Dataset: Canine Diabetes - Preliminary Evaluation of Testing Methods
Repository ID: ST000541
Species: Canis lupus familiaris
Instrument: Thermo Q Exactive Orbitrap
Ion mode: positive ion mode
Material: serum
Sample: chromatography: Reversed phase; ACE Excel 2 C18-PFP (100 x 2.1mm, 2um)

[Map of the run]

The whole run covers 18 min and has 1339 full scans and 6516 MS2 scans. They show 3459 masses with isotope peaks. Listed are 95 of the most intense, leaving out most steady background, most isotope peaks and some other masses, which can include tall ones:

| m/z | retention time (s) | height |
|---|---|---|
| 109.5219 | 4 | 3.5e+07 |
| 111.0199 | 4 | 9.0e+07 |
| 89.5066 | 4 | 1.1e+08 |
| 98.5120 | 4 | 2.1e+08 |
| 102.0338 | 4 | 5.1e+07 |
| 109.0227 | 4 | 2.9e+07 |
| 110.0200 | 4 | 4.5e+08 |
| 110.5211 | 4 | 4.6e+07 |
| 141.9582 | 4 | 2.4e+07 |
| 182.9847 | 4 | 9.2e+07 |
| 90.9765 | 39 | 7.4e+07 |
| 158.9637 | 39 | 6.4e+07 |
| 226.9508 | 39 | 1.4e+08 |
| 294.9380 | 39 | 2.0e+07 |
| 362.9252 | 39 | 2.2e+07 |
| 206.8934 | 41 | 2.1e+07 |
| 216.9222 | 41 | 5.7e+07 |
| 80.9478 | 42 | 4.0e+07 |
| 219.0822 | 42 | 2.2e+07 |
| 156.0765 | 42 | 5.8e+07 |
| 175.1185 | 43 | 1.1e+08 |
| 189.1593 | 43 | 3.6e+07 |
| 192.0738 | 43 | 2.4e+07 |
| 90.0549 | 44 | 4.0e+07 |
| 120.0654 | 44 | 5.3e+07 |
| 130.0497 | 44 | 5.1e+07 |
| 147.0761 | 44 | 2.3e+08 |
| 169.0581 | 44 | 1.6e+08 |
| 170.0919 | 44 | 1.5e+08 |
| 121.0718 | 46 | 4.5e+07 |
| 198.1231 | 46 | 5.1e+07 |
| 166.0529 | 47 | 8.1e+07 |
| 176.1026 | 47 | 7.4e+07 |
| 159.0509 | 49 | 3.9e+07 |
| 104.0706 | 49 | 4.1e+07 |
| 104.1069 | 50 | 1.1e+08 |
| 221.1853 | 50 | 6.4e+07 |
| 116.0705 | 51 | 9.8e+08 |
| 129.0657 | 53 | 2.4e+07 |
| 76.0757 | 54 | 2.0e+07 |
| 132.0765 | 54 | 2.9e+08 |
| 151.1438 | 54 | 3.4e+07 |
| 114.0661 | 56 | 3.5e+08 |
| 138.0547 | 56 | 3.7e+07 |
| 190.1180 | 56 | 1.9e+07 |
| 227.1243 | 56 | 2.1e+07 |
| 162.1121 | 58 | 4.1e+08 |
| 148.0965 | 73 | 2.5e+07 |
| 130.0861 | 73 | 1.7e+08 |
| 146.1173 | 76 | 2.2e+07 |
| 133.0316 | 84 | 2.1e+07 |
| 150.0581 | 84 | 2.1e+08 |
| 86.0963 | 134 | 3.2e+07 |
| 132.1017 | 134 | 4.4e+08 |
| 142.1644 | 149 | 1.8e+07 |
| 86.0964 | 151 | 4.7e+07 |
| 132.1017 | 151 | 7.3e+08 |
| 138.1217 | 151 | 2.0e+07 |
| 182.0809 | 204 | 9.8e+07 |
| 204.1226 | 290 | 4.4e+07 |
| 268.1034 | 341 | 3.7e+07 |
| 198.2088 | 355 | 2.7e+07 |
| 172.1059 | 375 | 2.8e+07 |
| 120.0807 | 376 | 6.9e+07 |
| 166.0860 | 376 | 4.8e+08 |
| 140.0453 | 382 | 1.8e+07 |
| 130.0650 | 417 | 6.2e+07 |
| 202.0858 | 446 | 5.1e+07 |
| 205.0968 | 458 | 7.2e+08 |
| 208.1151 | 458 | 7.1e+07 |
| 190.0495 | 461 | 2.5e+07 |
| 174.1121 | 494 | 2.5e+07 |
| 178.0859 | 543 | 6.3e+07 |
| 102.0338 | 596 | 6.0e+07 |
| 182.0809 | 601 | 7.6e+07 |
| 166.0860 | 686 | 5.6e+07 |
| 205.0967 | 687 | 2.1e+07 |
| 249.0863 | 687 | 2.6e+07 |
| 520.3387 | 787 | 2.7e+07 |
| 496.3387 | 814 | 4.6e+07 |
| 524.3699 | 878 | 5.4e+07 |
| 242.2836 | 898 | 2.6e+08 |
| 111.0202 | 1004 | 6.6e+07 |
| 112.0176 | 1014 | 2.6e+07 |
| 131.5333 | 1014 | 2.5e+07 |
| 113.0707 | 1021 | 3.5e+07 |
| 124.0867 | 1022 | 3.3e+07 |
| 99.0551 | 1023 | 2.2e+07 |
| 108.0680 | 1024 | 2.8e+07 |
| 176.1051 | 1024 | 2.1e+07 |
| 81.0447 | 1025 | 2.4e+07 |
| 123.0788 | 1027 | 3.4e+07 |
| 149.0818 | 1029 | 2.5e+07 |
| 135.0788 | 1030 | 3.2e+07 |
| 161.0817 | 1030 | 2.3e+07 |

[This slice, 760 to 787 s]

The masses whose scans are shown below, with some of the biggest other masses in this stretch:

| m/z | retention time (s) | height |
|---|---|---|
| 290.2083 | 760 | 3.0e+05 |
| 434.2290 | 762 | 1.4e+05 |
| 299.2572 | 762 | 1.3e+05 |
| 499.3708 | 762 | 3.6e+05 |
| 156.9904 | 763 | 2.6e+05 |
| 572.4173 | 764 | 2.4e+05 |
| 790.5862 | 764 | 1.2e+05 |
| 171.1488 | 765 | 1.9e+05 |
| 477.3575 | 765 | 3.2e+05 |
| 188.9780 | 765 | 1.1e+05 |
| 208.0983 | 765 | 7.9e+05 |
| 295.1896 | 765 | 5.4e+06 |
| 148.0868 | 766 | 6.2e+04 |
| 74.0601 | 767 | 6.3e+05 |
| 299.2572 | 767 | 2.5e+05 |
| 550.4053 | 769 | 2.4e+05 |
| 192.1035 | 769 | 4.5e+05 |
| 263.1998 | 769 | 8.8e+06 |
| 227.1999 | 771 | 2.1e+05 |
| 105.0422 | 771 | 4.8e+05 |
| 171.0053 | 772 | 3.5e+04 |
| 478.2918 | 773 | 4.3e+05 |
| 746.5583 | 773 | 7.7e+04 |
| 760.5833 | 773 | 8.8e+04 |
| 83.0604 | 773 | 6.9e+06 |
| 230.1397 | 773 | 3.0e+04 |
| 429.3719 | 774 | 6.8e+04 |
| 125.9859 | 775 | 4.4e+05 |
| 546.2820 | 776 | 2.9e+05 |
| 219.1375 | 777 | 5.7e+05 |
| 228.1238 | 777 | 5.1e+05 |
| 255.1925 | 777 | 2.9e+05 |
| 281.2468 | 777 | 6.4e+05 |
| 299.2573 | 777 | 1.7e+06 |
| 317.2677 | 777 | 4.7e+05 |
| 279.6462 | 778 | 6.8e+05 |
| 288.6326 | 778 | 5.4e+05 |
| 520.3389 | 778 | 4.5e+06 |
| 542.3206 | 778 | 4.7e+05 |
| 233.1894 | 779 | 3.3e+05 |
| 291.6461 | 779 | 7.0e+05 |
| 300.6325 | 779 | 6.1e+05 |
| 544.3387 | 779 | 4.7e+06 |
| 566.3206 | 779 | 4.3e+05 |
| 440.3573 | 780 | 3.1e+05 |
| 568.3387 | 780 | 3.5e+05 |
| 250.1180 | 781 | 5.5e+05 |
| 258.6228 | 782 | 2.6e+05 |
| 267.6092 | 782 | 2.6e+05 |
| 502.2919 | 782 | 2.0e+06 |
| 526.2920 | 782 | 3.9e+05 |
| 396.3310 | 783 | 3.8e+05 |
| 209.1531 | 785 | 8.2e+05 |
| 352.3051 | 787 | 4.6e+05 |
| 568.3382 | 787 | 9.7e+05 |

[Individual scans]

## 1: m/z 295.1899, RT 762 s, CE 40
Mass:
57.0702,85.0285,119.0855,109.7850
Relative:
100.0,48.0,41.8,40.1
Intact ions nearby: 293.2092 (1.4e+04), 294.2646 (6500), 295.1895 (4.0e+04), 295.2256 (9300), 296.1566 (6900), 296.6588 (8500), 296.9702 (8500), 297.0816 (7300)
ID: Ion C17H27O4+, likely [M+H]+ of C17H26O4; structure open. Confidence 0.73.
Peaks:
  57.0702 C4H9+
  85.0285 C4H5O2+
  119.0855 C9H11+

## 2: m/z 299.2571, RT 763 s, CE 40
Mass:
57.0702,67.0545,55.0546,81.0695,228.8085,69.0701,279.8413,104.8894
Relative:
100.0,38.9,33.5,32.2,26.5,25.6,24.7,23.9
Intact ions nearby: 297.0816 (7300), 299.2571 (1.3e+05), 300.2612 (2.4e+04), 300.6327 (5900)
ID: Composition C18H35O3+; not identified further. Confidence 0.96.
Peaks:
  55.0546 C4H7+
  57.0702 C4H9+
  67.0545 C5H7+
  69.0701 C5H9+
  81.0695 C6H9+

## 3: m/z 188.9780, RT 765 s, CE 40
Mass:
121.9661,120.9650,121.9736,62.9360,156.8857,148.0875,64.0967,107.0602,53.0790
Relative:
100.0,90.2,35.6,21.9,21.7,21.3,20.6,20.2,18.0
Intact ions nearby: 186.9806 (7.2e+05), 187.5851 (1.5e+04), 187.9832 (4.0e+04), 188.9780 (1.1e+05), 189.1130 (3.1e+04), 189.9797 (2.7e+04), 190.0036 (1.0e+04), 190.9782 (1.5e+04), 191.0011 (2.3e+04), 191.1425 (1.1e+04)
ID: Likely inorganic or metal-containing ion. Confidence 0.80.

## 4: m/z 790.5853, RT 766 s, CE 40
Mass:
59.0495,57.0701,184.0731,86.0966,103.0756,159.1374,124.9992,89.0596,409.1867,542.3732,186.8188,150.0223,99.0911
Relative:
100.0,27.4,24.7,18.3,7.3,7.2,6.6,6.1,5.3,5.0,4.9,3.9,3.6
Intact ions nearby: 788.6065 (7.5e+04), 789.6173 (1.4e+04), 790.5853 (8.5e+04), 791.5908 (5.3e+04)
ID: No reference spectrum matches. No formula scored well.

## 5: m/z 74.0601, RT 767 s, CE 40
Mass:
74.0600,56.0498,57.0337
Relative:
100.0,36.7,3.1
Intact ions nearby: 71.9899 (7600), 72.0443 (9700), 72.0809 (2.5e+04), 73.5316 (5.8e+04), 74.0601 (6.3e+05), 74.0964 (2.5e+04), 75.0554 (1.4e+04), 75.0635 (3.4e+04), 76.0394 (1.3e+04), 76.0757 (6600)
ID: Tentatively Aminoacetone, CC(=O)CN (C3H7NO, [M+H]+). Confidence 0.52.
Peaks:
  56.0498 C3H6N+ loss of H2O
  57.0337 C3H5O+ loss of NH3
  74.0600 C3H8NO+ precursor
Structure candidates for C3H7NO [M+H]+, most likely first:
  Aminoacetone, CC(=O)CN, p=0.52
  not listed, p=0.48

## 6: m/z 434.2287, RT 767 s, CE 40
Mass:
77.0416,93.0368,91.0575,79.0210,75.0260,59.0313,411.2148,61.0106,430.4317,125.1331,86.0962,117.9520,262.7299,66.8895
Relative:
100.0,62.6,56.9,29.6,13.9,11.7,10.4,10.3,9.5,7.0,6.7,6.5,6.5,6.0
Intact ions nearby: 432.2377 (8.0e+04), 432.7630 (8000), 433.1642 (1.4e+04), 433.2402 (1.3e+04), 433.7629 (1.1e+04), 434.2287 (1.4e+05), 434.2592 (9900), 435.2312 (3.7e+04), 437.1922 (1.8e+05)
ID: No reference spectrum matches. Formula candidates: C23H36N3OS2+ 0.50.

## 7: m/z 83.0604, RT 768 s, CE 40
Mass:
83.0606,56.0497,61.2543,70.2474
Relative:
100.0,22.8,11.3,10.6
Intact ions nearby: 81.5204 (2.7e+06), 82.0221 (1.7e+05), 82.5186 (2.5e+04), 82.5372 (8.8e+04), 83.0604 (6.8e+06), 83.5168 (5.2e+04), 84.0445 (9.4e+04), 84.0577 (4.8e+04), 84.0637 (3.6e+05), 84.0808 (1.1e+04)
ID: Composition C4H7N2+; not identified further. Possibly formed in the source. Confidence 0.98.
Peaks:
  56.0497 C3H6N+ loss of HCN
  83.0606 C4H7N2+ precursor

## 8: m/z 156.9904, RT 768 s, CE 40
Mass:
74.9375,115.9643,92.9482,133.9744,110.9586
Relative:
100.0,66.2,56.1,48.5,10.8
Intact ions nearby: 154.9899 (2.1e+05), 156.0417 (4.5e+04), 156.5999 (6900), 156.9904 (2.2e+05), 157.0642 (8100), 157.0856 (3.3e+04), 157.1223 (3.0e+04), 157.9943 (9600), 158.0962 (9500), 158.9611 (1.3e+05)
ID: Likely inorganic or metal-containing ion. Confidence 0.80.

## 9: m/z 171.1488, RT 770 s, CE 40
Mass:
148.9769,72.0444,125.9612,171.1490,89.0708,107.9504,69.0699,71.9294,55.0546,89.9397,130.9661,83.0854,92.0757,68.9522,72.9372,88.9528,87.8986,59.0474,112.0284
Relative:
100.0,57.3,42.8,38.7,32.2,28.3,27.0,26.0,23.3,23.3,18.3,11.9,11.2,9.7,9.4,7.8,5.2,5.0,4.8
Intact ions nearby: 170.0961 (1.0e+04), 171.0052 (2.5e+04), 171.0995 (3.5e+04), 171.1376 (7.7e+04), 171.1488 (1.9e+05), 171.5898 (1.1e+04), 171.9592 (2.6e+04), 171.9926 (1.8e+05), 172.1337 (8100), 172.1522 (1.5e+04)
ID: Ion formula probably C9H19N2O+. Much of the strong signal is not assigned to this ion.

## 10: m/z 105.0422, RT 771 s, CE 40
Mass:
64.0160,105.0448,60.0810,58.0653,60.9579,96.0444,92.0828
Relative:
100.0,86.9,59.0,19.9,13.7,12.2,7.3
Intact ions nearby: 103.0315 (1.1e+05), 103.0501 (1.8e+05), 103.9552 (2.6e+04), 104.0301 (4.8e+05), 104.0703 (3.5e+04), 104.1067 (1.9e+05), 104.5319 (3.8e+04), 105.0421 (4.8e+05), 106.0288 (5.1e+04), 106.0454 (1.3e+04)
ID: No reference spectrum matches. No formula scored well.

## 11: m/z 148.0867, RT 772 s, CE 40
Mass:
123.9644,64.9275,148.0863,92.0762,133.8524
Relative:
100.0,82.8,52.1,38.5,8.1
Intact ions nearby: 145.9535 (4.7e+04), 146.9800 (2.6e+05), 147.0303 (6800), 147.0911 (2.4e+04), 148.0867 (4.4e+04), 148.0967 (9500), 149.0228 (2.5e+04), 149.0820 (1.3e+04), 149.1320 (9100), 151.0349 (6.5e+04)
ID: Likely inorganic or metal-containing ion. Confidence 0.80.

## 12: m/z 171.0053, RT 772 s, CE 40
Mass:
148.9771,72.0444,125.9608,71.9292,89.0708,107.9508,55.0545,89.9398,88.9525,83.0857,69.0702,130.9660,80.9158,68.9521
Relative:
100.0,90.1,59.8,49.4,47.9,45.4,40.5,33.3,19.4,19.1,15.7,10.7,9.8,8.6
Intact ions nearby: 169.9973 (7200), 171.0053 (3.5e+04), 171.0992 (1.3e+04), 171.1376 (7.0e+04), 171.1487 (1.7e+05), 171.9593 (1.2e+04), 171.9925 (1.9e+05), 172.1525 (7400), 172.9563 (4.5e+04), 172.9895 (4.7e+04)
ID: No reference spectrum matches. No formula scored well. The spectrum may be mixed.

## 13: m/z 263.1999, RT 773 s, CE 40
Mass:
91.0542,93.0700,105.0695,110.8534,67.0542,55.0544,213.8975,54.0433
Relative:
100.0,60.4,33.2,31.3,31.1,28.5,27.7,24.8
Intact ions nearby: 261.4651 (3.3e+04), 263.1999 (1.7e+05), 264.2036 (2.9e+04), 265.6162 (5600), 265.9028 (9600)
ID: Composition C17H27O2+; not identified further. Confidence 0.98.
Peaks:
  55.0544 C4H7+
  67.0542 C5H7+
  91.0542 C7H7+
  93.0700 C7H9+
  105.0695 C8H9+

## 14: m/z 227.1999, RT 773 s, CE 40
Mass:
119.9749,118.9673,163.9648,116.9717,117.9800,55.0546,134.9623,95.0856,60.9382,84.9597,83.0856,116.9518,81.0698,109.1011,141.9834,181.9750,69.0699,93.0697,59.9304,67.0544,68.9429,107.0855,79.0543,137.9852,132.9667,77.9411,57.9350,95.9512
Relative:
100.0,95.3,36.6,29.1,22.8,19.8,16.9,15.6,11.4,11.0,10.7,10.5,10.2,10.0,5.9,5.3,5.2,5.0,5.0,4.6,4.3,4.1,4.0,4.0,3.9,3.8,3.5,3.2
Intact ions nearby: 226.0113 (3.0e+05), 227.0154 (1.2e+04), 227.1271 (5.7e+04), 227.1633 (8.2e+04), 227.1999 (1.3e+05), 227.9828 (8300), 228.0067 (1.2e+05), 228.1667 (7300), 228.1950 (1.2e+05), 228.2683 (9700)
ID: Ion formula probably C14H27O2+. Much of the strong signal is not assigned to this ion. The spectrum may be mixed.

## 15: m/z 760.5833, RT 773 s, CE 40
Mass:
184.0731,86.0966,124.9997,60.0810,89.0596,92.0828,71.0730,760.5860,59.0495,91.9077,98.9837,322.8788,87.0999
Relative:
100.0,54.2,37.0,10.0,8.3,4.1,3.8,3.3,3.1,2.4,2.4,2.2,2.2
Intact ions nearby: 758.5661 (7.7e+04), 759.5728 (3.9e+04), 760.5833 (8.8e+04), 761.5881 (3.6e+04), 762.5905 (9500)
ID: Lipid: PC 34:1 (C42H82NO8P, [M+H]+).
Peaks:
  60.0810 C3H10N+
  86.0966 C5H12N+
  124.9997 C2H6O4P+
  184.0731 C5H15NO4P+
  760.5860 C42H83NO8P+ precursor

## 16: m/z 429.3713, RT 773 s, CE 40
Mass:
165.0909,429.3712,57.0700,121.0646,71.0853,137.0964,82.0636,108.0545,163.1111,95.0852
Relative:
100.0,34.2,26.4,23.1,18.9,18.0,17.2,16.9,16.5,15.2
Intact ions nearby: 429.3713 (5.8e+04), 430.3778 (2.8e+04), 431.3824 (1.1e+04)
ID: Ion formula probably C29H49O2+. Confidence 0.81. Class: Prenol lipids.
Peaks:
  57.0700 C4H9+
  71.0853 C5H11+
  95.0852 C7H11+
  121.0646 C8H9O+
  137.0964 C9H13O+
  163.1111 C11H15O+
  165.0909 C10H13O2+
  429.3712 C29H49O2+ precursor
Structure candidates, most likely first:
  Cc1c(C)c2c(c(C)c1O)CCC(C)(C=CCC(C)CCCC(C)CCCC(C)C)O2 as [M+H]+, p=0.20
  13-hydroxy-alpha-tocopherol, Cc1c(C)c2c(c(C)c1O)CCC(C)(CCCC(C)CCCC(C)CCCC(C)CO)O2 as [M+H-H2O]+, p=0.04
  Cc1c(C)c2c(c(C)c1O)CCC(C)(CCCC(C)CCCC(C)CCCC(C)(C)O)O2 as [M+H-H2O]+, p=0.03
  Cc1c(C)c2c(c(C)c1O)CCC(C)(CCCC(C)CCCC(C)CCC1CC1C)O2 as [M+H]+, p=0.03
  not listed, p=0.70

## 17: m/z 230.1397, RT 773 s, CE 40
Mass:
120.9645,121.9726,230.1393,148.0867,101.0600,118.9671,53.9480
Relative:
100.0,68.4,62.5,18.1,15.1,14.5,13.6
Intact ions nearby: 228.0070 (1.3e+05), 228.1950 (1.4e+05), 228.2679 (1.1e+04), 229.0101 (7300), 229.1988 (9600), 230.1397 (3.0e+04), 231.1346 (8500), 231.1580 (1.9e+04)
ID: Ion formula probably C12H16N5+. This ion alone may not settle the call. Much of the strong signal is not assigned to this ion.

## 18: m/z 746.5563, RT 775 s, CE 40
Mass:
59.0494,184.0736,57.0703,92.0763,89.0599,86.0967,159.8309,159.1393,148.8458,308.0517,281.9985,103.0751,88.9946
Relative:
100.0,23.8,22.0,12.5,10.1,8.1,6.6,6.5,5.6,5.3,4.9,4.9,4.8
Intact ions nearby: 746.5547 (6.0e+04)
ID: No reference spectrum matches. No formula scored well.

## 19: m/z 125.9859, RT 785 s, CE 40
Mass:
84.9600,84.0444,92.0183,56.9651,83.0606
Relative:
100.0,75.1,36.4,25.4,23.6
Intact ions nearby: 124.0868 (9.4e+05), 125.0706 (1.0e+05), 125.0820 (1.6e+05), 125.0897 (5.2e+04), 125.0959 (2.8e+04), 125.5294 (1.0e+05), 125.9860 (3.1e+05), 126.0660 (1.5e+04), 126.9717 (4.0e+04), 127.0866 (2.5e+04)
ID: Likely inorganic or metal-containing ion. A better scan would help confirm this. Confidence 0.78.

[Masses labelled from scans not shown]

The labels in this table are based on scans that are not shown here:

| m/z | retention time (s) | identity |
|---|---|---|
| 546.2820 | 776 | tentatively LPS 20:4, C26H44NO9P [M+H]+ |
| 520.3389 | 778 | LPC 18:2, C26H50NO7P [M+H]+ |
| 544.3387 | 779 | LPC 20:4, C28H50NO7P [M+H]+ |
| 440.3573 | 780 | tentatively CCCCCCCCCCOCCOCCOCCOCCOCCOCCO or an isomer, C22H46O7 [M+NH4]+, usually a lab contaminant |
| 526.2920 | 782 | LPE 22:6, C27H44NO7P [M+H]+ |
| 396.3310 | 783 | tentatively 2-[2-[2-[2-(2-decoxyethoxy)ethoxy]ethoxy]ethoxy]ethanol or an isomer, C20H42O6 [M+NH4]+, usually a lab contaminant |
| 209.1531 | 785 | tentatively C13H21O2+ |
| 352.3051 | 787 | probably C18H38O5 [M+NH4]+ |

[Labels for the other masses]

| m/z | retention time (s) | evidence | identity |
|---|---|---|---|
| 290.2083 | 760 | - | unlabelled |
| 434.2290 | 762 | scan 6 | unlabelled |
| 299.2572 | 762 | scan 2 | C18H35O3+ |
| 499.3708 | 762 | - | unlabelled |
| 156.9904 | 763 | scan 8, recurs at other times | probably an inorganic or metal-containing ion (perhaps background, or a peak's tail) |
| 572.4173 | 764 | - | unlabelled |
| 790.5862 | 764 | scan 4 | unlabelled |
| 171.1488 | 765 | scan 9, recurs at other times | tentatively C9H19N2O+ (the spectrum may be mixed) (perhaps background, or a peak's tail) |
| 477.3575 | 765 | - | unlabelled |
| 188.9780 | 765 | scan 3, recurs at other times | probably an inorganic or metal-containing ion (perhaps background, or a peak's tail) |
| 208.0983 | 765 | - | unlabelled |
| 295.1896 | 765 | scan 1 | probably C17H26O4 [M+H]+ |
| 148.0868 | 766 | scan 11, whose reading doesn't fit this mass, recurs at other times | unlabelled (perhaps background, or a peak's tail) |
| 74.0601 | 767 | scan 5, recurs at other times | tentatively Aminoacetone, C3H7NO [M+H]+ (perhaps background, or a peak's tail) |
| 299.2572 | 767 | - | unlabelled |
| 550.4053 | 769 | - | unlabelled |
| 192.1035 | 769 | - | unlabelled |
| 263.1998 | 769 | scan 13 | C17H27O2+ |
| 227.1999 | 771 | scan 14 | tentatively C14H27O2+ (the spectrum may be mixed) |
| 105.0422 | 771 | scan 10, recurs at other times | unlabelled (perhaps background, or a peak's tail) |
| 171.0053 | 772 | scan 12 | unlabelled |
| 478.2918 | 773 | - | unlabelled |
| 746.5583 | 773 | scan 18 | unlabelled |
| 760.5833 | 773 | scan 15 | PC 34:1, C42H82NO8P [M+H]+ |
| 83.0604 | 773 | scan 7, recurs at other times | probably C4H7N2+ (perhaps background, or a peak's tail) |
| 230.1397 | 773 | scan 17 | tentatively C12H16N5+ (the spectrum may be mixed) |
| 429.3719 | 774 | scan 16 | tentatively C29H49O2+ |
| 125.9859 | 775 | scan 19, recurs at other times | probably an inorganic or metal-containing ion (perhaps background, or a peak's tail) |
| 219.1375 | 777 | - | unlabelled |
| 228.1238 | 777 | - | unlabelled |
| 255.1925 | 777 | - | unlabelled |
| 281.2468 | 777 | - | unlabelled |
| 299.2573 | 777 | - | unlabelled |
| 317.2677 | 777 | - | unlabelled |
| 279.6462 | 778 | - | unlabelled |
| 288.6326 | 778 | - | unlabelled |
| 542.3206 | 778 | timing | probably [M+Na]+ of the molecule that gives 520.3389 (LPC 18:2) |
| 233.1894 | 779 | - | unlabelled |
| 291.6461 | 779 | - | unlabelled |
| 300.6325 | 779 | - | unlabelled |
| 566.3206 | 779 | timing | probably [M+Na]+ of the molecule that gives 544.3387 (LPC 20:4) |
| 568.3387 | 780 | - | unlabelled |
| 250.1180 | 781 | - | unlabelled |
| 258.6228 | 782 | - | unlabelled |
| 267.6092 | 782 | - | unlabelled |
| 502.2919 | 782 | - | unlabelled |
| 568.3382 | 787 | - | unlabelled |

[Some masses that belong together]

- At 778 s, 2 masses probably come from one molecule, LPC 18:2 (C26H50NO7P): 520.3389 [M+H]+ and 542.3206 [M+Na]+.
- At 779 s, 2 masses probably come from one molecule, LPC 20:4 (C28H50NO7P): 544.3387 [M+H]+ and 566.3206 [M+Na]+.